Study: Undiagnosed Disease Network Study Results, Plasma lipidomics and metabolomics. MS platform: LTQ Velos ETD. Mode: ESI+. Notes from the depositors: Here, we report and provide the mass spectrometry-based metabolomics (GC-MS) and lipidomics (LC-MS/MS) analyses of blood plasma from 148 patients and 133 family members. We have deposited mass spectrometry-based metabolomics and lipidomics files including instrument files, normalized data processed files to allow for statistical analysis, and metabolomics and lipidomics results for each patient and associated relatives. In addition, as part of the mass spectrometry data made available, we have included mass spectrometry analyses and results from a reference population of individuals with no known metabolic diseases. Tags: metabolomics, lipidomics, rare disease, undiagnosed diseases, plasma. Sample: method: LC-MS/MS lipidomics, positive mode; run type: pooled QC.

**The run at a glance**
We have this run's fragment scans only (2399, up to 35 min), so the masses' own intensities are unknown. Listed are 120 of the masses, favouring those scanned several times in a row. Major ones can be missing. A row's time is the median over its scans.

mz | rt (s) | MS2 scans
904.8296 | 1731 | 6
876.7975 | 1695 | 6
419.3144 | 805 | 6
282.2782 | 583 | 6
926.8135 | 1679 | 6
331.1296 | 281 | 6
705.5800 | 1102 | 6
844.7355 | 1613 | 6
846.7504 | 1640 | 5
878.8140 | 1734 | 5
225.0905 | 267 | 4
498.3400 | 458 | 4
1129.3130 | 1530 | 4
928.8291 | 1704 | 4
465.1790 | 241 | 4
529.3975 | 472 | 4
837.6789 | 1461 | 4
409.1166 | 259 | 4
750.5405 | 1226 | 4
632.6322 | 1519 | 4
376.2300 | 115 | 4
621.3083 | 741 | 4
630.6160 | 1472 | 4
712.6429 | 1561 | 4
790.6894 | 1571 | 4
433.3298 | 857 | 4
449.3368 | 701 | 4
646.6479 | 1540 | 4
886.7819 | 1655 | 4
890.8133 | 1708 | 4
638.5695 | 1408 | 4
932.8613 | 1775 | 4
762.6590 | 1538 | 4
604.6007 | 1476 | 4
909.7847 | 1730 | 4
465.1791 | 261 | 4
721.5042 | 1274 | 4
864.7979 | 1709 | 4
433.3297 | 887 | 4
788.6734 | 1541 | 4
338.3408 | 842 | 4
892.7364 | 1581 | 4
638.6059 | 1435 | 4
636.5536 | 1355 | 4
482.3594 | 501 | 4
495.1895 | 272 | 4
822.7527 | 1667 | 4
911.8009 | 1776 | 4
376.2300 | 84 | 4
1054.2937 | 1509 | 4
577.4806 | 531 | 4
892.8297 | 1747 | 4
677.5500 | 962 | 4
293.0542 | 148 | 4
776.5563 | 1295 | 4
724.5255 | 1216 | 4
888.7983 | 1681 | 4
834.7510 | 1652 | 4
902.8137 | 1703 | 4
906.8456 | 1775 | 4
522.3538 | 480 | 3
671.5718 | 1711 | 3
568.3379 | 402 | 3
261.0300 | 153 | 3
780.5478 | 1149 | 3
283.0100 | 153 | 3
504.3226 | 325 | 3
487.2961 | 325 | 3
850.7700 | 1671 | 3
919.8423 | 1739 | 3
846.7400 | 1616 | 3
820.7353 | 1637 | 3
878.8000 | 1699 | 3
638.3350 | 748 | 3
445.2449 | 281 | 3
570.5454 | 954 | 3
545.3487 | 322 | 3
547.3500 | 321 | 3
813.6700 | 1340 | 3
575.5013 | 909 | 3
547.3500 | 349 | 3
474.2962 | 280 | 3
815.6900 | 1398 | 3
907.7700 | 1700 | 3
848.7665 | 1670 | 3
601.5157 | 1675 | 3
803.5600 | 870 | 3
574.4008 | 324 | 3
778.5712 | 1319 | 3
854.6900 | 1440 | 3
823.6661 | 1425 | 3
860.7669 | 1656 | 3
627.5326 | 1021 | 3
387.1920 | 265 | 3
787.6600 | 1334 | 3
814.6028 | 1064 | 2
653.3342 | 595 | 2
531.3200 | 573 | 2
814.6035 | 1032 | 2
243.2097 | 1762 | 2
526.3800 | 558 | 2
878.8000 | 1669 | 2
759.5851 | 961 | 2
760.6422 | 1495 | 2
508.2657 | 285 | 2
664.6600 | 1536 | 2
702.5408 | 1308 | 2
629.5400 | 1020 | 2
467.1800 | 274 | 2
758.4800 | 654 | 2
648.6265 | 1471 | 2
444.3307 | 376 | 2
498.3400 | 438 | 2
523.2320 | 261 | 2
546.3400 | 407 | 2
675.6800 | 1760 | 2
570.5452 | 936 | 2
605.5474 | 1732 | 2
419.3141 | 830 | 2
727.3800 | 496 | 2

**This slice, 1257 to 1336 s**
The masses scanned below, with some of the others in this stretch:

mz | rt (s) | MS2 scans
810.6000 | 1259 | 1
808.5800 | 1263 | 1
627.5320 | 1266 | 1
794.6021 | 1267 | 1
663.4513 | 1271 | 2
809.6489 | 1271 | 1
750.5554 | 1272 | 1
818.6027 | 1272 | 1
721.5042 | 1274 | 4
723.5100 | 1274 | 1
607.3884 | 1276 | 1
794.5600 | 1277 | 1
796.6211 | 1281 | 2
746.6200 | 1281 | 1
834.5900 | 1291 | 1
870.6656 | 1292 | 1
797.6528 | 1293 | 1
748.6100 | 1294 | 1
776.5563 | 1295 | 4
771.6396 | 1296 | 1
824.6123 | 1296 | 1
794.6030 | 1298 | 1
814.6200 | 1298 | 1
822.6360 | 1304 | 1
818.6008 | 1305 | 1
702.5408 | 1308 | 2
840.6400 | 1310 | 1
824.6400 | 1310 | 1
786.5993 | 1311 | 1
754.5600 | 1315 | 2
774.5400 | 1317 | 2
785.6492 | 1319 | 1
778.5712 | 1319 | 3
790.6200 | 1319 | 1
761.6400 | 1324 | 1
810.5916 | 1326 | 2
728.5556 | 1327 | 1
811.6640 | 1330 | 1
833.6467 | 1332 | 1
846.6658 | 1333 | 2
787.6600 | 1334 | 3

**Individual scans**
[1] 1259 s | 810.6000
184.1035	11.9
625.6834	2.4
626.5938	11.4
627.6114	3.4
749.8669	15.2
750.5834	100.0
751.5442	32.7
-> Composition C46H85NO8P+; not identified further. A better scan would help confirm this.

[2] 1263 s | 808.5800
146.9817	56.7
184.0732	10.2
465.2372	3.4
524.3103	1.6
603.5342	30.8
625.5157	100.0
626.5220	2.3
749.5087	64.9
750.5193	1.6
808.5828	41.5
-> Precursor loses C3H9N to 749.5087. Composition C44H84NNaO8P+; not identified further. Confidence 0.95. Likely class: Glycerophospholipids.

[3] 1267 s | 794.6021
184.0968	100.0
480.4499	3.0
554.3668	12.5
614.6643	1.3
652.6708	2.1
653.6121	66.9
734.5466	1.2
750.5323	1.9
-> Tentative composition C46H85NO7P+. Confidence 0.67. Likely class: Glycerophospholipids.

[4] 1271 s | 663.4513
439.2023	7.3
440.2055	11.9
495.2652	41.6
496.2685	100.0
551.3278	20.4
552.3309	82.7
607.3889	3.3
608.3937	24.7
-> Fragment formulas: 551.3278 C34H48O4P+, 495.2652 C30H40O4P+, 439.2023 C26H32O4P+. [M+H]+ of C42H63O4P, probably Tris(2,4-di-tert-butylphenyl)phosphate, CC(C)(C)c1ccc(OP(=O)(Oc2ccc(C(C)(C)C)cc2C(C)(C)C)Oc2ccc(C(C)(C)C)cc2C(C)(C)C)c(C(C)(C)C)c1.

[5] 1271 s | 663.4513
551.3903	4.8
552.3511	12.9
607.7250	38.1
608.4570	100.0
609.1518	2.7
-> Composition C42H64O4P+; not identified further. A better scan would help confirm this. Much of the strong signal is not assigned to this ion.

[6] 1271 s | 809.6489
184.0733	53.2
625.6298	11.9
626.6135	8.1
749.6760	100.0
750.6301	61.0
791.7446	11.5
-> Tentative composition C47H90N2O6P+. A better scan would help confirm this. Confidence 0.71.

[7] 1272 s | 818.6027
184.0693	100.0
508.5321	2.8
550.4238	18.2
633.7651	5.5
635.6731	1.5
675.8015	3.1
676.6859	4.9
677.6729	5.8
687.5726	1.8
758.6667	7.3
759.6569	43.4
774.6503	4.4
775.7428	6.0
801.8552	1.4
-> Composition C48H85NO7P+; not identified further.

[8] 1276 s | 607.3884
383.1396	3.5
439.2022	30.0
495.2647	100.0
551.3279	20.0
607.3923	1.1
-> Precursor loses C4H8 to 551.3279. Fragment formulas: 551.3279 C34H48O4P+, 495.2647 C30H40O4P+, 439.2022 C26H32O4P+. Ion C38H56O4P+, likely [M+H]+ of C38H55O4P; structure open. Confidence 0.88. Likely class: Organic phosphoric acids and derivatives.
Structure candidates for C38H55O4P [M+H]+, most likely first: 16% CC(C)(C)c1ccc(OP(=O)(Oc2ccc(C(C)(C)C)cc2C(C)(C)C)Oc2ccc(C(C)(C)C)cc2C(C)(C)C)cc1 (in silico); 4% (2-tert-butylphenyl) bis(2,4-ditert-butylphenyl) phosphate, CC(C)(C)c1ccc(OP(=O)(Oc2ccccc2C(C)(C)C)Oc2ccc(C(C)(C)C)cc2C(C)(C)C)c(C(C)(C)C)c1; 80% none of these

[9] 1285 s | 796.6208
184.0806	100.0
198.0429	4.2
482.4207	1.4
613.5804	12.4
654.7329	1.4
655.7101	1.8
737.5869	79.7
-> Tentative composition C46H87NO7P+. A better scan would help confirm this.

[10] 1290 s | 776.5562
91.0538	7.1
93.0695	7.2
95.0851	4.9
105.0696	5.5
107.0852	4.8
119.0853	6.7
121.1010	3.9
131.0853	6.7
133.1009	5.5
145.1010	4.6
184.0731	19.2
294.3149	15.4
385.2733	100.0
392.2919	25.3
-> Composition C45H79NO7P+; not identified further. Confidence 1.00. Likely class: Glycerophospholipids.

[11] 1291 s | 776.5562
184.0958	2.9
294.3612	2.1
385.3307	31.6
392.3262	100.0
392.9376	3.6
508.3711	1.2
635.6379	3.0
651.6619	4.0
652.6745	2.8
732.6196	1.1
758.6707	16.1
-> Composition C45H79NO7P+; not identified further. Confidence 0.98. Likely class: Glycerophospholipids. A better scan would help confirm this.

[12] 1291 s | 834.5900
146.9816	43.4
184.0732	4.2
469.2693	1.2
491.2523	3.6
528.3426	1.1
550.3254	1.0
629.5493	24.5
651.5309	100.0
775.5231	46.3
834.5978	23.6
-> Tentative composition C46H86NNaO8P+. Confidence 0.59. Likely class: Glycerophospholipids.

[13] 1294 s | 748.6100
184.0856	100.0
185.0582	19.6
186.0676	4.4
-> Tentative composition C42H85NO7P+. The selected precursor is its M+2 isotope peak. Confidence 0.67.

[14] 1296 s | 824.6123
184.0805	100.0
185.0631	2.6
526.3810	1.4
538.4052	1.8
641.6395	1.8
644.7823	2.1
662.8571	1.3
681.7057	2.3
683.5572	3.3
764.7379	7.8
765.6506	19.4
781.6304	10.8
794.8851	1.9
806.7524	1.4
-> Tentative composition C47H87NO8P+. A better scan would help confirm this.

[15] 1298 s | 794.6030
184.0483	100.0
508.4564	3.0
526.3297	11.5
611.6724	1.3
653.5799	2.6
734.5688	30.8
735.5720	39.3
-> Ion C46H85NO7P+, likely [M+H]+ of C46H84NO7P; structure open. Confidence 0.79. Likely class: Glycerophospholipids. A better scan would help confirm this.

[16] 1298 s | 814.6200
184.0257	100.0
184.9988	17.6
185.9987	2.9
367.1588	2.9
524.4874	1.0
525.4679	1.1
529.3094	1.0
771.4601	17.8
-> Tentative composition C46H87NO8P+. The selected precursor is its M+2 isotope peak.

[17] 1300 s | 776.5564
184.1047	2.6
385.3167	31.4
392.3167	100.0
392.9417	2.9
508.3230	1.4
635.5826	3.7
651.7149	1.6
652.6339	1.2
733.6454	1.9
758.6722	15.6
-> Composition C45H79NO7P+; not identified further. Confidence 0.96. Likely class: Glycerophospholipids. A better scan would help confirm this.

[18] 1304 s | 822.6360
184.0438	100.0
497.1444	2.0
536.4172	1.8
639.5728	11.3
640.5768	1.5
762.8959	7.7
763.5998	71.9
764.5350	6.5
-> Tentative composition C48H89NO7P+. A better scan would help confirm this.

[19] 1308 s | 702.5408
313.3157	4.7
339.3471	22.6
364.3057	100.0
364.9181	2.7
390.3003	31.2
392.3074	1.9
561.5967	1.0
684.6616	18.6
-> Tentative composition C39H77NO7P+. A better scan would help confirm this.

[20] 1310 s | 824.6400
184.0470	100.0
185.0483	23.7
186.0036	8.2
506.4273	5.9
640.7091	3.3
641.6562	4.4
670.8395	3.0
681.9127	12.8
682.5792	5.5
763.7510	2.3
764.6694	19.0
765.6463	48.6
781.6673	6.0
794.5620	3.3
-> Tentative composition C48H89NO7P+. The selected precursor is its M+2 isotope peak.

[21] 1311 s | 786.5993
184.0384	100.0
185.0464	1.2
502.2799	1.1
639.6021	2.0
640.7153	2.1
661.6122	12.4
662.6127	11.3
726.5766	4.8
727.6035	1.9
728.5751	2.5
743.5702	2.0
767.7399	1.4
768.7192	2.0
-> Tentative composition C44H85NO8P+. A better scan would help confirm this. Confidence 0.78.

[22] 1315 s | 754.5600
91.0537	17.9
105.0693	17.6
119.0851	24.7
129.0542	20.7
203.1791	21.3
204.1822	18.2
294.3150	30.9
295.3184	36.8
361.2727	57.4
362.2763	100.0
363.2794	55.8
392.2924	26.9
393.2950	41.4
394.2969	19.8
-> Low-mass fragments fit 129.0542 C6H9O3+, 119.0851 C9H11+, 105.0693 C8H9+, 91.0537 C7H7+.

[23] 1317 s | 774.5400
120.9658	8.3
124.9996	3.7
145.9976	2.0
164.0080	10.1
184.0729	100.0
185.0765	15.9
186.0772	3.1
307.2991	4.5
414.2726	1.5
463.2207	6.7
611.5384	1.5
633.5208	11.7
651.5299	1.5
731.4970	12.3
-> Precursor loses C2H8NO4P to 633.5208. Tentative composition C45H77NO7P+. A better scan would help confirm this. Confidence 0.70.

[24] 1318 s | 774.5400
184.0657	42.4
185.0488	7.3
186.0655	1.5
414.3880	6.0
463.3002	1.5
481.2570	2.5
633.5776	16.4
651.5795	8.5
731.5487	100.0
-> Tentative composition C45H77NO7P+. A better scan would help confirm this. Much of the strong signal is not assigned to this ion.

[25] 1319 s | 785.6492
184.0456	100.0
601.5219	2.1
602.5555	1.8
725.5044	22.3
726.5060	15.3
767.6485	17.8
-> Tentative composition C45H90N2O6P+. Much of the strong signal is not assigned to this ion.

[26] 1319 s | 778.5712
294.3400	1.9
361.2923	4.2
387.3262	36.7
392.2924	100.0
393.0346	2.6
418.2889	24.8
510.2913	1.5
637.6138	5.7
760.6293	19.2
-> Tentative composition C45H81NO7P+. Confidence 0.82. Likely class: Glycerophospholipids.

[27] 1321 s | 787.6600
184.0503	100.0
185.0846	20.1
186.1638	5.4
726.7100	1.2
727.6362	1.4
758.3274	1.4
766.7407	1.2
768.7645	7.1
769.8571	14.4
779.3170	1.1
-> Tentative composition C45H90N2O6P+. The selected precursor is its M+2 isotope peak.

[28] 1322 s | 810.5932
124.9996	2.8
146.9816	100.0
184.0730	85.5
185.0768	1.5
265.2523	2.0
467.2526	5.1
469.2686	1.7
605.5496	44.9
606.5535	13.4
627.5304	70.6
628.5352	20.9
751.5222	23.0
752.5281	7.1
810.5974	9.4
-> Precursor loses C3H9N to 751.5222. Composition C44H86NNaO8P+; not identified further. A better scan would help confirm this. Confidence 0.91.

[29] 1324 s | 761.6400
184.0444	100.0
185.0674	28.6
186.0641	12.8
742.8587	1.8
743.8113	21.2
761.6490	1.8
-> Tentative composition C43H88N2O6P+. The selected precursor is its M+2 isotope peak.

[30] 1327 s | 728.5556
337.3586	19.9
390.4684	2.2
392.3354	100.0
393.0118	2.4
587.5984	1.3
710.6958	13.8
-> Composition C41H79NO7P+; not identified further. A better scan would help confirm this.

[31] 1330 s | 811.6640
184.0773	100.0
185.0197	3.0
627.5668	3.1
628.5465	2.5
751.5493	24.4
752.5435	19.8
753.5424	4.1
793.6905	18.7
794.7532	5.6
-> Tentative composition C47H92N2O6P+.

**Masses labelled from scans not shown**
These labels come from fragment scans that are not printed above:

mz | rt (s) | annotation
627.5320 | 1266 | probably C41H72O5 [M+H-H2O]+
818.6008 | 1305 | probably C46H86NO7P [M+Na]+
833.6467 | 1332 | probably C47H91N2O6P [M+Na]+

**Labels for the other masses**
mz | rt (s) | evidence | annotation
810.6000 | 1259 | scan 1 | probably C46H85NO8P+
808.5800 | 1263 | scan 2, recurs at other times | C44H84NNaO8P+ (perhaps background, or a peak's tail)
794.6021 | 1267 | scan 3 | tentatively C46H85NO7P+
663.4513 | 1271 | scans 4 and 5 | likely Tris(2,4-di-tert-butylphenyl)phosphate, C42H63O4P [M+H]+, usually a lab contaminant
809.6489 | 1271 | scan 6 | tentatively C47H90N2O6P+
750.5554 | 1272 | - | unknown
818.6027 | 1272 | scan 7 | probably C48H85NO7P+
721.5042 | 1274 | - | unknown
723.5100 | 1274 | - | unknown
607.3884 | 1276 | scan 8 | probably C38H55O4P [M+H]+
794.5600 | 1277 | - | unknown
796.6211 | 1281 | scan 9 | tentatively C46H87NO7P+
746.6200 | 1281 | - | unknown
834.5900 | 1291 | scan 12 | tentatively C46H86NNaO8P+
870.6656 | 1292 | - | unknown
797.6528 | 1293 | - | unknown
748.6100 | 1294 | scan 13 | perhaps an isotope peak of C42H85NO7P+
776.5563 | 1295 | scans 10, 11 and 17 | C45H79NO7P+
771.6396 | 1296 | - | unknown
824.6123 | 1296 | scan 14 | tentatively C47H87NO8P+
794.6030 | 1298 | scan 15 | probably C46H84NO7P [M+H]+
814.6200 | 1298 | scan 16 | perhaps an isotope peak of C46H87NO8P+
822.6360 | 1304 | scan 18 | tentatively C48H89NO7P+
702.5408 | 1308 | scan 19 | tentatively C39H77NO7P+
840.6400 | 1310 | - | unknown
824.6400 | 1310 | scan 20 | perhaps an isotope peak of C48H89NO7P+
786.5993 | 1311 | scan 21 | tentatively C44H85NO8P+
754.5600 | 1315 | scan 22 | unknown
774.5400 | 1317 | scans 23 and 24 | tentatively C45H77NO7P+
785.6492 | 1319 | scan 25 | tentatively C45H90N2O6P+ (the spectrum may be mixed)
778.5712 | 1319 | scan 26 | tentatively C45H81NO7P+
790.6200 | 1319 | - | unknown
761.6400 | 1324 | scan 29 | perhaps an isotope peak of C43H88N2O6P+
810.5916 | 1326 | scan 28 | probably C44H86NNaO8P+
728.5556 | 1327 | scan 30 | probably C41H79NO7P+
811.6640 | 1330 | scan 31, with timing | probably [M+H]+ of the molecule that gives 833.6467 (C47H91N2O6P)
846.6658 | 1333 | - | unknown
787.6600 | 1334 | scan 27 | perhaps an isotope peak of C45H90N2O6P+

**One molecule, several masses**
- At 1332 s, 2 masses probably come from one molecule, C47H91N2O6P: 833.6467 [M+Na]+ and 811.6640 [M+H]+.